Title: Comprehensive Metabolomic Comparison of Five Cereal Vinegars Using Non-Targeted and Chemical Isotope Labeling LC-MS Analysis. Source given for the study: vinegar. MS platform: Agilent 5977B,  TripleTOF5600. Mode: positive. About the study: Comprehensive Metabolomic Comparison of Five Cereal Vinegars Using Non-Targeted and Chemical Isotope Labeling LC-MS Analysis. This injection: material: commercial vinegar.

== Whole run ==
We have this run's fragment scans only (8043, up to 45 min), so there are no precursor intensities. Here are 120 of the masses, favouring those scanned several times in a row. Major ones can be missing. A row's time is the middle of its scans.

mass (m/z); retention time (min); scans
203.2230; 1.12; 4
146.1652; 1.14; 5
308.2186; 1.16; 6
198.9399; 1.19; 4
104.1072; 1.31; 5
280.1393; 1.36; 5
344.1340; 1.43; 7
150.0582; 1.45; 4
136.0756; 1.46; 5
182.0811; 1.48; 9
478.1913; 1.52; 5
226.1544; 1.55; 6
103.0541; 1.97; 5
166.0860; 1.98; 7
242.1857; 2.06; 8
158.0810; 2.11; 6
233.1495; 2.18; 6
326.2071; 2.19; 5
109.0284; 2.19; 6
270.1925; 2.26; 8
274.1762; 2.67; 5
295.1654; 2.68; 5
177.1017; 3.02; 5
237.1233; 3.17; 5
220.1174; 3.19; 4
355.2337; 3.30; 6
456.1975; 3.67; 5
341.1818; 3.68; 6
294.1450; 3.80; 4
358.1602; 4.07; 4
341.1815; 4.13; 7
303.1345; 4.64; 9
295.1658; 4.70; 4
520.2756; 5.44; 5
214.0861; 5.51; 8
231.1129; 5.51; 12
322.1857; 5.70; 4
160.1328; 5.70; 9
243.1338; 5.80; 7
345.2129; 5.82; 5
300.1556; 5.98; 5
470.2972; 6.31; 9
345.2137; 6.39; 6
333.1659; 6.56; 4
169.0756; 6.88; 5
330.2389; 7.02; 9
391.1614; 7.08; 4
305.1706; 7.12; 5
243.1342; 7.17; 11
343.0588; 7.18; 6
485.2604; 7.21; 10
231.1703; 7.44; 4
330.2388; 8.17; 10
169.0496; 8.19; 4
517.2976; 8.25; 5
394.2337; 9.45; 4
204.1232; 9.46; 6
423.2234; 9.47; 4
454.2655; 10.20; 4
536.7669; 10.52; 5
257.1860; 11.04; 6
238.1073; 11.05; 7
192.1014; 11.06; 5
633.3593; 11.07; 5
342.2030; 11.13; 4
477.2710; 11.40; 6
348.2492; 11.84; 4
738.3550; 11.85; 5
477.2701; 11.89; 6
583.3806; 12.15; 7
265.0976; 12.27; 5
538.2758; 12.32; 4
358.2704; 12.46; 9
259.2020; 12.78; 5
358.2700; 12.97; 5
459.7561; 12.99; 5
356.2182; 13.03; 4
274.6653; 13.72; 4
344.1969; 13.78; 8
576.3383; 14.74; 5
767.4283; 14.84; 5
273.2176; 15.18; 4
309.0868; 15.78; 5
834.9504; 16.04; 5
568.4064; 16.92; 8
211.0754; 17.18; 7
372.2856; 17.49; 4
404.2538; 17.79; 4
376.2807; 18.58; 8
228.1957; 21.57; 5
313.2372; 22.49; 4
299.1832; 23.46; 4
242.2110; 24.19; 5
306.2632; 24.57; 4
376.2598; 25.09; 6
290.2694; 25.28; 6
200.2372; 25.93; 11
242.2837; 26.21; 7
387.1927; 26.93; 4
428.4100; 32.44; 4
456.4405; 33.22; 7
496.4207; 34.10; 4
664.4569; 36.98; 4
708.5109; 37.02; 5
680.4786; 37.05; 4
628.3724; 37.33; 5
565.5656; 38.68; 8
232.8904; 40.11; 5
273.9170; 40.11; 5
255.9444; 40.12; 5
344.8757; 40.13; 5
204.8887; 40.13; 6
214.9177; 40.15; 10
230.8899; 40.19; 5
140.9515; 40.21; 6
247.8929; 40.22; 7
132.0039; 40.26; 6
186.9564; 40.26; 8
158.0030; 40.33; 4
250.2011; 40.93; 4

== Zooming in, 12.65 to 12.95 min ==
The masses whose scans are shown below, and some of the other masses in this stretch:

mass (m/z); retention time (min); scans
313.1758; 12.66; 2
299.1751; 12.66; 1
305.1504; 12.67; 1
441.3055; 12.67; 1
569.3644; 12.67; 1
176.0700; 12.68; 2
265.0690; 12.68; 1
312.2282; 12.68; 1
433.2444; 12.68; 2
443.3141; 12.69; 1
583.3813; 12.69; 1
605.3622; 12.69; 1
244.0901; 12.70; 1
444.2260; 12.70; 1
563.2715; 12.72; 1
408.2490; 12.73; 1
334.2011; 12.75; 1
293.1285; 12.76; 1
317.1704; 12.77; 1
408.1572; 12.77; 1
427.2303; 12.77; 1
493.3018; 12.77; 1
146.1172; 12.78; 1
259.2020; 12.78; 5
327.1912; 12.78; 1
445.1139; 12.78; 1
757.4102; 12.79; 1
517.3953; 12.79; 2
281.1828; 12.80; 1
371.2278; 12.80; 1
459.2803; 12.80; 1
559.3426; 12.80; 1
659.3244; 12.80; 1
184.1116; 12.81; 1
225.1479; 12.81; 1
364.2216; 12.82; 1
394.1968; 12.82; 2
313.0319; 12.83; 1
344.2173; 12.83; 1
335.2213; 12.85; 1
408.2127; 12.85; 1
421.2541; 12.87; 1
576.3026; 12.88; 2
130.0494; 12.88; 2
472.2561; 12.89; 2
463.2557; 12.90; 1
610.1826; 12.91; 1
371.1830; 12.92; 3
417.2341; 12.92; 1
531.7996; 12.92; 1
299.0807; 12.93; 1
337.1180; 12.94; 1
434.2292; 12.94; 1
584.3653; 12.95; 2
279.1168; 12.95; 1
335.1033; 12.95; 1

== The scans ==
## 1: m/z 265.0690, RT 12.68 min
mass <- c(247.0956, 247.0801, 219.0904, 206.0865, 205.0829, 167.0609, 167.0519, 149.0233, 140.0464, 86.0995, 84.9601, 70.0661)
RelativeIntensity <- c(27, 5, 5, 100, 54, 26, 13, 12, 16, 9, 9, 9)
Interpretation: The ion is C12H10N4NaO2+. Another ion of the same compound would help confirm this. Some main peaks are unassigned, so the spectrum may be mixed.

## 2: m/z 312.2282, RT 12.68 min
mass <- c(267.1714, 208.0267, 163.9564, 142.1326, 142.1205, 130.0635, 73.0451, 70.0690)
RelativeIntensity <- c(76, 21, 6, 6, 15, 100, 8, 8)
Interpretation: Mass differences fit C2H7N to 267.1714. Candidate ion formulas, none certain: C16H30N3O3+, score 0.09.

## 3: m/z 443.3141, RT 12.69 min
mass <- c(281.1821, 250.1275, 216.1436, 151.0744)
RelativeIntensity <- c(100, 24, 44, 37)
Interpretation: Best ion formula, uncertain: C22H41N4O5+. The selected precursor is its M+2 isotope peak.

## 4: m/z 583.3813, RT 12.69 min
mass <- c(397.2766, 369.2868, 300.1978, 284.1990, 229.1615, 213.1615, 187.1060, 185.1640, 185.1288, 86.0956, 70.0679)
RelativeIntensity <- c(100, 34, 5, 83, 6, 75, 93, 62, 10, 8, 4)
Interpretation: [M+H]+ of C28H50N6O7; a weak lead is CC(C)CC(NC(=O)C(C)NC(=O)C1CCCN1C(=O)C(CC(C)C)NC(=O)C(N)C(C)C)C(=O)NC(C)C(=O)O or something close to it. Class: Polypeptides.
Peak formulas, by exact mass:
- 86.0956 = C5H12N+
- 185.1288 = C9H17N2O2+
- 300.1978 = C19H26NO2+
- 369.2868 = C19H37N4O3+

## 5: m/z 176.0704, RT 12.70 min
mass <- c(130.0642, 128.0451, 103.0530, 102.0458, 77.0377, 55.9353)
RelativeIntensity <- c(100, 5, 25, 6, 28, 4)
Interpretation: Best ion formula, uncertain: C10H10NO2+. This spectrum alone may not be enough to confirm it.

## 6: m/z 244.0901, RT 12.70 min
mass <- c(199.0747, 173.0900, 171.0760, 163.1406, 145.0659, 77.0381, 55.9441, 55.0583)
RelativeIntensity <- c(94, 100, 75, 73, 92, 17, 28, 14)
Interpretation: Fragments with one fitting formula: 77.0381 C6H5+.

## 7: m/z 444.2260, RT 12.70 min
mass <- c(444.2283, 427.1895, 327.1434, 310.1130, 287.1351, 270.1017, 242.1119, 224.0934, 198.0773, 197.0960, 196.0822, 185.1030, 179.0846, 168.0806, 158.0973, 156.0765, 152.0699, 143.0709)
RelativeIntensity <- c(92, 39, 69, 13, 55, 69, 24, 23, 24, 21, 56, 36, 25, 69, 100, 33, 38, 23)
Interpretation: Fragments with one fitting formula: 158.0973 C11H12N+, 156.0765 C6H10N3O2+, 143.0709 C7H11O3+.

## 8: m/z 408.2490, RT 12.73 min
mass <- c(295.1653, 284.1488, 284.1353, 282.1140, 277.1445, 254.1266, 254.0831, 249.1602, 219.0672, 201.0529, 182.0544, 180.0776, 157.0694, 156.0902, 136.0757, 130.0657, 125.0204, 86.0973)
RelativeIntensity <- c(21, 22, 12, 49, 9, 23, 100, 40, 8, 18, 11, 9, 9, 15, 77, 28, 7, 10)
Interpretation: Best ion formula, uncertain: C21H34N3O5+.
Peak formulas, by exact mass:
- 86.0973 = C5H12N+
- 130.0657 = C9H8N+
- 136.0757 = C8H10NO+
- 180.0776 = C8H10N3O2+
- 201.0529 = C10H7N3O2+•
- 249.1602 = C14H21N2O2+
- 254.1266 = C12H18N2O4+•
- 277.1445 = C16H21O4+
- 284.1488 = C14H22NO5+
- 295.1653 = C15H23N2O4+
Structure candidates for C21H33N3O5 [M+H]+, most likely first:
- Ile-Tyr-Leu, CCC(C)C(N)C(=O)NC(Cc1ccc(O)cc1)C(=O)NC(CC(C)C)C(=O)O: 10%
- Leu-Tyr-Leu, CC(C)CC(N)C(=O)NC(Cc1ccc(O)cc1)C(=O)NC(CC(C)C)C(=O)O: 6%
- Neurotensin 11-13, CCC(C)C(NC(=O)C(N)Cc1ccc(O)cc1)C(=O)NC(CC(C)C)C(=O)O: 5%
- Ile-Tyr-Ile, CCC(C)C(N)C(=O)NC(Cc1ccc(O)cc1)C(=O)NC(C(=O)O)C(C)CC: 5%
- Tyr-Leu-Leu, CC(C)CC(NC(=O)C(CC(C)C)NC(=O)C(N)Cc1ccc(O)cc1)C(=O)O: 4%
- not listed: 70%

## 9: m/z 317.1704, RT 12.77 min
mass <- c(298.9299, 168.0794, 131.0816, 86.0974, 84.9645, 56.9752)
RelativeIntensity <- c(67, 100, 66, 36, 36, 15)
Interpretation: Fragments with one fitting formula: 131.0816 C5H11N2O2+, 86.0974 C5H12N+.

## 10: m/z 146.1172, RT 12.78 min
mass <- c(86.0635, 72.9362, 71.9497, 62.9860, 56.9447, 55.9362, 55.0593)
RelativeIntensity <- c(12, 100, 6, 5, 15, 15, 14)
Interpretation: Best ion formula, uncertain: C7H16NO2+. Some main peaks are unassigned, so the spectrum may be mixed.

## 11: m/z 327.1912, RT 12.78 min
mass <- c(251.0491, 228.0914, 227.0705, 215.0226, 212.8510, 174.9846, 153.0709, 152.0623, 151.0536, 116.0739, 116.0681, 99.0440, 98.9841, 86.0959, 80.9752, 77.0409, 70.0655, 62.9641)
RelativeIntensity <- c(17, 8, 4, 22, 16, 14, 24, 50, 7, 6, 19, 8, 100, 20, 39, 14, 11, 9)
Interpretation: The ion is C16H27N2O5+. This scan alone may not settle the call.

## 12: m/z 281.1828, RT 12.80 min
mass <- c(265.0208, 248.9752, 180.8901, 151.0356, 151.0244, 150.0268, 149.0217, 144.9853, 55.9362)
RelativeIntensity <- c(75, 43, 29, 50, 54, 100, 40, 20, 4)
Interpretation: The ion is C13H26N2NaO3+. Another ion of the same compound would help confirm this.

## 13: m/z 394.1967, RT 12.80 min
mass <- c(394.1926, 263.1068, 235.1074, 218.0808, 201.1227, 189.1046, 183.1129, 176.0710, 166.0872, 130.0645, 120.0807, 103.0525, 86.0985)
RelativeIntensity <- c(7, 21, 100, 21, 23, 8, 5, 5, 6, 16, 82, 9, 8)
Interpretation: [M+H]+ of C19H27N3O6; a weak lead is Leu-Phe-Asp, CC(C)CC(N)C(=O)NC(Cc1ccccc1)C(=O)NC(CC(=O)O)C(=O)O or something close to it.
Peak formulas, by exact mass:
- 120.0807 = C8H10N+
- 130.0645 = C9H8N+
- 166.0872 = C9H12NO2+
- 176.0710 = C10H10NO2+
- 183.1129 = C9H15N2O2+
- 201.1227 = C9H17N2O3+
- 218.0808 = C12H12NO3+
- 235.1074 = C12H15N2O3+
- 263.1068 = C18H15O2+

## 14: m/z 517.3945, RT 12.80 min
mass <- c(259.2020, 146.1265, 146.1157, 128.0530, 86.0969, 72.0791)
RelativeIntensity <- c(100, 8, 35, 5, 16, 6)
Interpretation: The ion is C26H53N4O6+.
Peak formulas, by exact mass:
- 86.0969 = C5H12N+
- 259.2020 = C13H27N2O3+

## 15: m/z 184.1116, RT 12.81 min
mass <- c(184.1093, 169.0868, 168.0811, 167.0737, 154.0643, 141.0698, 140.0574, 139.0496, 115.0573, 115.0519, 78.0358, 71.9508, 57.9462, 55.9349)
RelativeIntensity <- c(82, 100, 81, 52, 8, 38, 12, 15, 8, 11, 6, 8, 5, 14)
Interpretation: Fragments with one fitting formula: 141.0698 C11H9+.

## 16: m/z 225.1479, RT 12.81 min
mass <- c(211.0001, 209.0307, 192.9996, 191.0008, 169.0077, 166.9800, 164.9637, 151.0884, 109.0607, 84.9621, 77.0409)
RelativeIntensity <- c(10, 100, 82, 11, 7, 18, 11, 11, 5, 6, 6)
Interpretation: Best ion formula, uncertain: C13H21O3+. Another ion of the same compound would help confirm this. Some main peaks are unassigned, so the spectrum may be mixed.

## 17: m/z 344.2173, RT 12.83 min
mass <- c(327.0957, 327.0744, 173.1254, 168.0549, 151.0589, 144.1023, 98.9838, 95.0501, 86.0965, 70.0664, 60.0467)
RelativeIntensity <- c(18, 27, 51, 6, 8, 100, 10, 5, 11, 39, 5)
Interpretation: Best ion formula, uncertain: C16H30N3O5+. This scan alone may not settle the call.

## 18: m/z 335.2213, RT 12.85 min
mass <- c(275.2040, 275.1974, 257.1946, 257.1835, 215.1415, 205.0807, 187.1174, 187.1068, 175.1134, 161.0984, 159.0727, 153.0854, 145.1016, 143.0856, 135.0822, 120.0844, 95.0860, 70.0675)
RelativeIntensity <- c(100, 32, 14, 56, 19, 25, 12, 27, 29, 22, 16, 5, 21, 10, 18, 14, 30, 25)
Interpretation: Best ion formula, uncertain: C20H31O4+. Some main peaks are unassigned, so the spectrum may be mixed.

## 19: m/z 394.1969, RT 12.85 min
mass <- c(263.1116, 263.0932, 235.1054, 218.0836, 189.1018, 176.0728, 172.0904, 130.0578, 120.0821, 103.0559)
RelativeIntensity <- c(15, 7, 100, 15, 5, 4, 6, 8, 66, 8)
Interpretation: Likely formula C19H27N3O6 ([M+H]+, ion C19H28N3O6+). This scan alone may not settle the call.
Peak formulas, by exact mass:
- 189.1018 = C11H13N2O+
- 263.0932 = C14H15O5+

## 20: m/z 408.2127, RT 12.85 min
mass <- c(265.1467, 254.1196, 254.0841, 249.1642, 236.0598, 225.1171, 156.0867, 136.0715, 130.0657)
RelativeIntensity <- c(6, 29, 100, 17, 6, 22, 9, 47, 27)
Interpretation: Best ion formula, uncertain: C20H30N3O6+. This scan alone may not settle the call. Some main peaks are unassigned, so the spectrum may be mixed.

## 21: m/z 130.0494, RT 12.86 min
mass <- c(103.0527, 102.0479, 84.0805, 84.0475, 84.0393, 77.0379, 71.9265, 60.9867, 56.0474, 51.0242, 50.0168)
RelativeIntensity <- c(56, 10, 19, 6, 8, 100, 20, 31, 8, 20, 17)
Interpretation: The ion is C5H8NO3+. Some main peaks are unassigned, so the spectrum may be mixed.

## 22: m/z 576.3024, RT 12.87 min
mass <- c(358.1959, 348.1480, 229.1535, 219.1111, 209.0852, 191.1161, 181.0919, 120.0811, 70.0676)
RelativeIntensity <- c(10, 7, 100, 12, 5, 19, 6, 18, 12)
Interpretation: Likely formula C28H41N5O8 ([M+H]+, ion C28H42N5O8+). Class: Polypeptides.
Peak formulas, by exact mass:
- 120.0811 = C8H10N+
- 358.1959 = C16H28N3O6+

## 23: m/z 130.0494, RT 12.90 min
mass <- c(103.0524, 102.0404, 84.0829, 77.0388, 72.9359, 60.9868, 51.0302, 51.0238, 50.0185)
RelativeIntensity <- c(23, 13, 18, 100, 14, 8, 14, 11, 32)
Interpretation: The ion is C5H8NO3+. Some main peaks are unassigned, so the spectrum may be mixed.

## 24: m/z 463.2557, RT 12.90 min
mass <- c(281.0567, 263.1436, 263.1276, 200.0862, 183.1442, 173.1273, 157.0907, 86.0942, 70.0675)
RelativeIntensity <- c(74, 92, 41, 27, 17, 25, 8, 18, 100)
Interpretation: The ion is C23H35N4O6+. This scan alone may not settle the call.

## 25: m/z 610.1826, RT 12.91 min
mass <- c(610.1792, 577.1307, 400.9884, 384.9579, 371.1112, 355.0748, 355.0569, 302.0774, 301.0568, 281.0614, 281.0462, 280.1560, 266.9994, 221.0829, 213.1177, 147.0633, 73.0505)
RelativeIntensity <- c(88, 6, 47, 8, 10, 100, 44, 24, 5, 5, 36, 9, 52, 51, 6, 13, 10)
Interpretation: Likely siloxane background ion.

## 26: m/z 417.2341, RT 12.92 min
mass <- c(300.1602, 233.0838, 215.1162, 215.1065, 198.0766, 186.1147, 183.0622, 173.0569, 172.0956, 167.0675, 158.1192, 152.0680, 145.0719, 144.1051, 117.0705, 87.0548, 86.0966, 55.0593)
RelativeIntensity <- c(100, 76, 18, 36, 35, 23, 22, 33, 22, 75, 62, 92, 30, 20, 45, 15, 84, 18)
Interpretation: Fragments with one fitting formula: 117.0705 C9H9+, 87.0548 C3H7N2O+, 86.0966 C5H12N+.

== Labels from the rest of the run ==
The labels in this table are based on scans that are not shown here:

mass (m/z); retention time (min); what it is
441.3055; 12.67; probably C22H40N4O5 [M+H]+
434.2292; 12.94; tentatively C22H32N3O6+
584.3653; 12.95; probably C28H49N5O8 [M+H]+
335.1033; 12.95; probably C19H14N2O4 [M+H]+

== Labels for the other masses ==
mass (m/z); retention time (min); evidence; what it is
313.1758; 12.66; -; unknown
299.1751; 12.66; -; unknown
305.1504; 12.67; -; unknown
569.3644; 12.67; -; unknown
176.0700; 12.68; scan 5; tentatively C10H10NO2+
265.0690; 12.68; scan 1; probably C12H10N4NaO2+ (the spectrum may be mixed)
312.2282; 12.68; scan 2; unknown
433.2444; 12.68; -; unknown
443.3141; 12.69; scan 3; perhaps an isotope peak of C22H41N4O5+
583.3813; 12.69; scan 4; tentatively CC(C)CC(NC(=O)C(C)NC(=O)C1CCCN1C(=O)C(CC(C)C)NC(=O)C(N)C(C)C)C(=O)NC(C)C(=O)O or an isomer, C28H50N6O7 [M+H]+
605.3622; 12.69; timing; probably [M+Na]+ of the molecule that gives 583.3813 (C28H50N6O7)
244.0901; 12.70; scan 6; unknown
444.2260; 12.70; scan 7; unknown
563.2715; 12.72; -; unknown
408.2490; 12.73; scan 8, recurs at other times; tentatively C21H34N3O5+ (perhaps background, or a peak's tail)
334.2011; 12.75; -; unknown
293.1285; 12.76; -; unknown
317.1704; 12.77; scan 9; unknown
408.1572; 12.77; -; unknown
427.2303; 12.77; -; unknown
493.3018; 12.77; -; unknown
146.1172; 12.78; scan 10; tentatively C7H16NO2+ (the spectrum may be mixed)
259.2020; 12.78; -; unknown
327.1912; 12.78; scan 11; probably C16H27N2O5+
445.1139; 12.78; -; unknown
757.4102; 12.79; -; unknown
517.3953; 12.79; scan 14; C26H53N4O6+
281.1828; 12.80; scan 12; probably C13H26N2NaO3+
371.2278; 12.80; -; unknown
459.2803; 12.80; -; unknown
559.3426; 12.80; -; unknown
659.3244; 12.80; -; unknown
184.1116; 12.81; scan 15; unknown
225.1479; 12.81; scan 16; tentatively C13H21O3+ (the spectrum may be mixed)
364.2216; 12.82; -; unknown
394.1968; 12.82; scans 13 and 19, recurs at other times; tentatively Leu-Phe-Asp or an isomer, C19H27N3O6 [M+H]+ (perhaps background, or a peak's tail)
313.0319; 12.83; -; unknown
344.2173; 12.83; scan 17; tentatively C16H30N3O5+
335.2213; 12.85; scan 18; tentatively C20H31O4+ (the spectrum may be mixed)
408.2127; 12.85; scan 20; tentatively C20H30N3O6+ (the spectrum may be mixed)
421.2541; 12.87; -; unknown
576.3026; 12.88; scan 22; probably C28H41N5O8 [M+H]+
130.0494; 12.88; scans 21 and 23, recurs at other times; probably C5H8NO3+ (the spectrum may be mixed) (perhaps background, or a peak's tail)
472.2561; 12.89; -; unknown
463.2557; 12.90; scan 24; probably C23H35N4O6+
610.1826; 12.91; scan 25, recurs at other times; probably a siloxane background ion (perhaps background, or a peak's tail)
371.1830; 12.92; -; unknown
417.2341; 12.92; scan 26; unknown
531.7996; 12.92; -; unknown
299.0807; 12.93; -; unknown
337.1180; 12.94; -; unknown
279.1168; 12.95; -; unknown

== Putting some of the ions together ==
- At 12.69 min, 2 masses probably come from one molecule, tentatively CC(C)CC(NC(=O)C(C)NC(=O)C1CCCN1C(=O)C(CC(C)C)NC(=O)C(N)C(C)C)C(=O)NC(C)C(=O)O or an isomer (C28H50N6O7): 583.3813 [M+H]+ and 605.3622 [M+Na]+.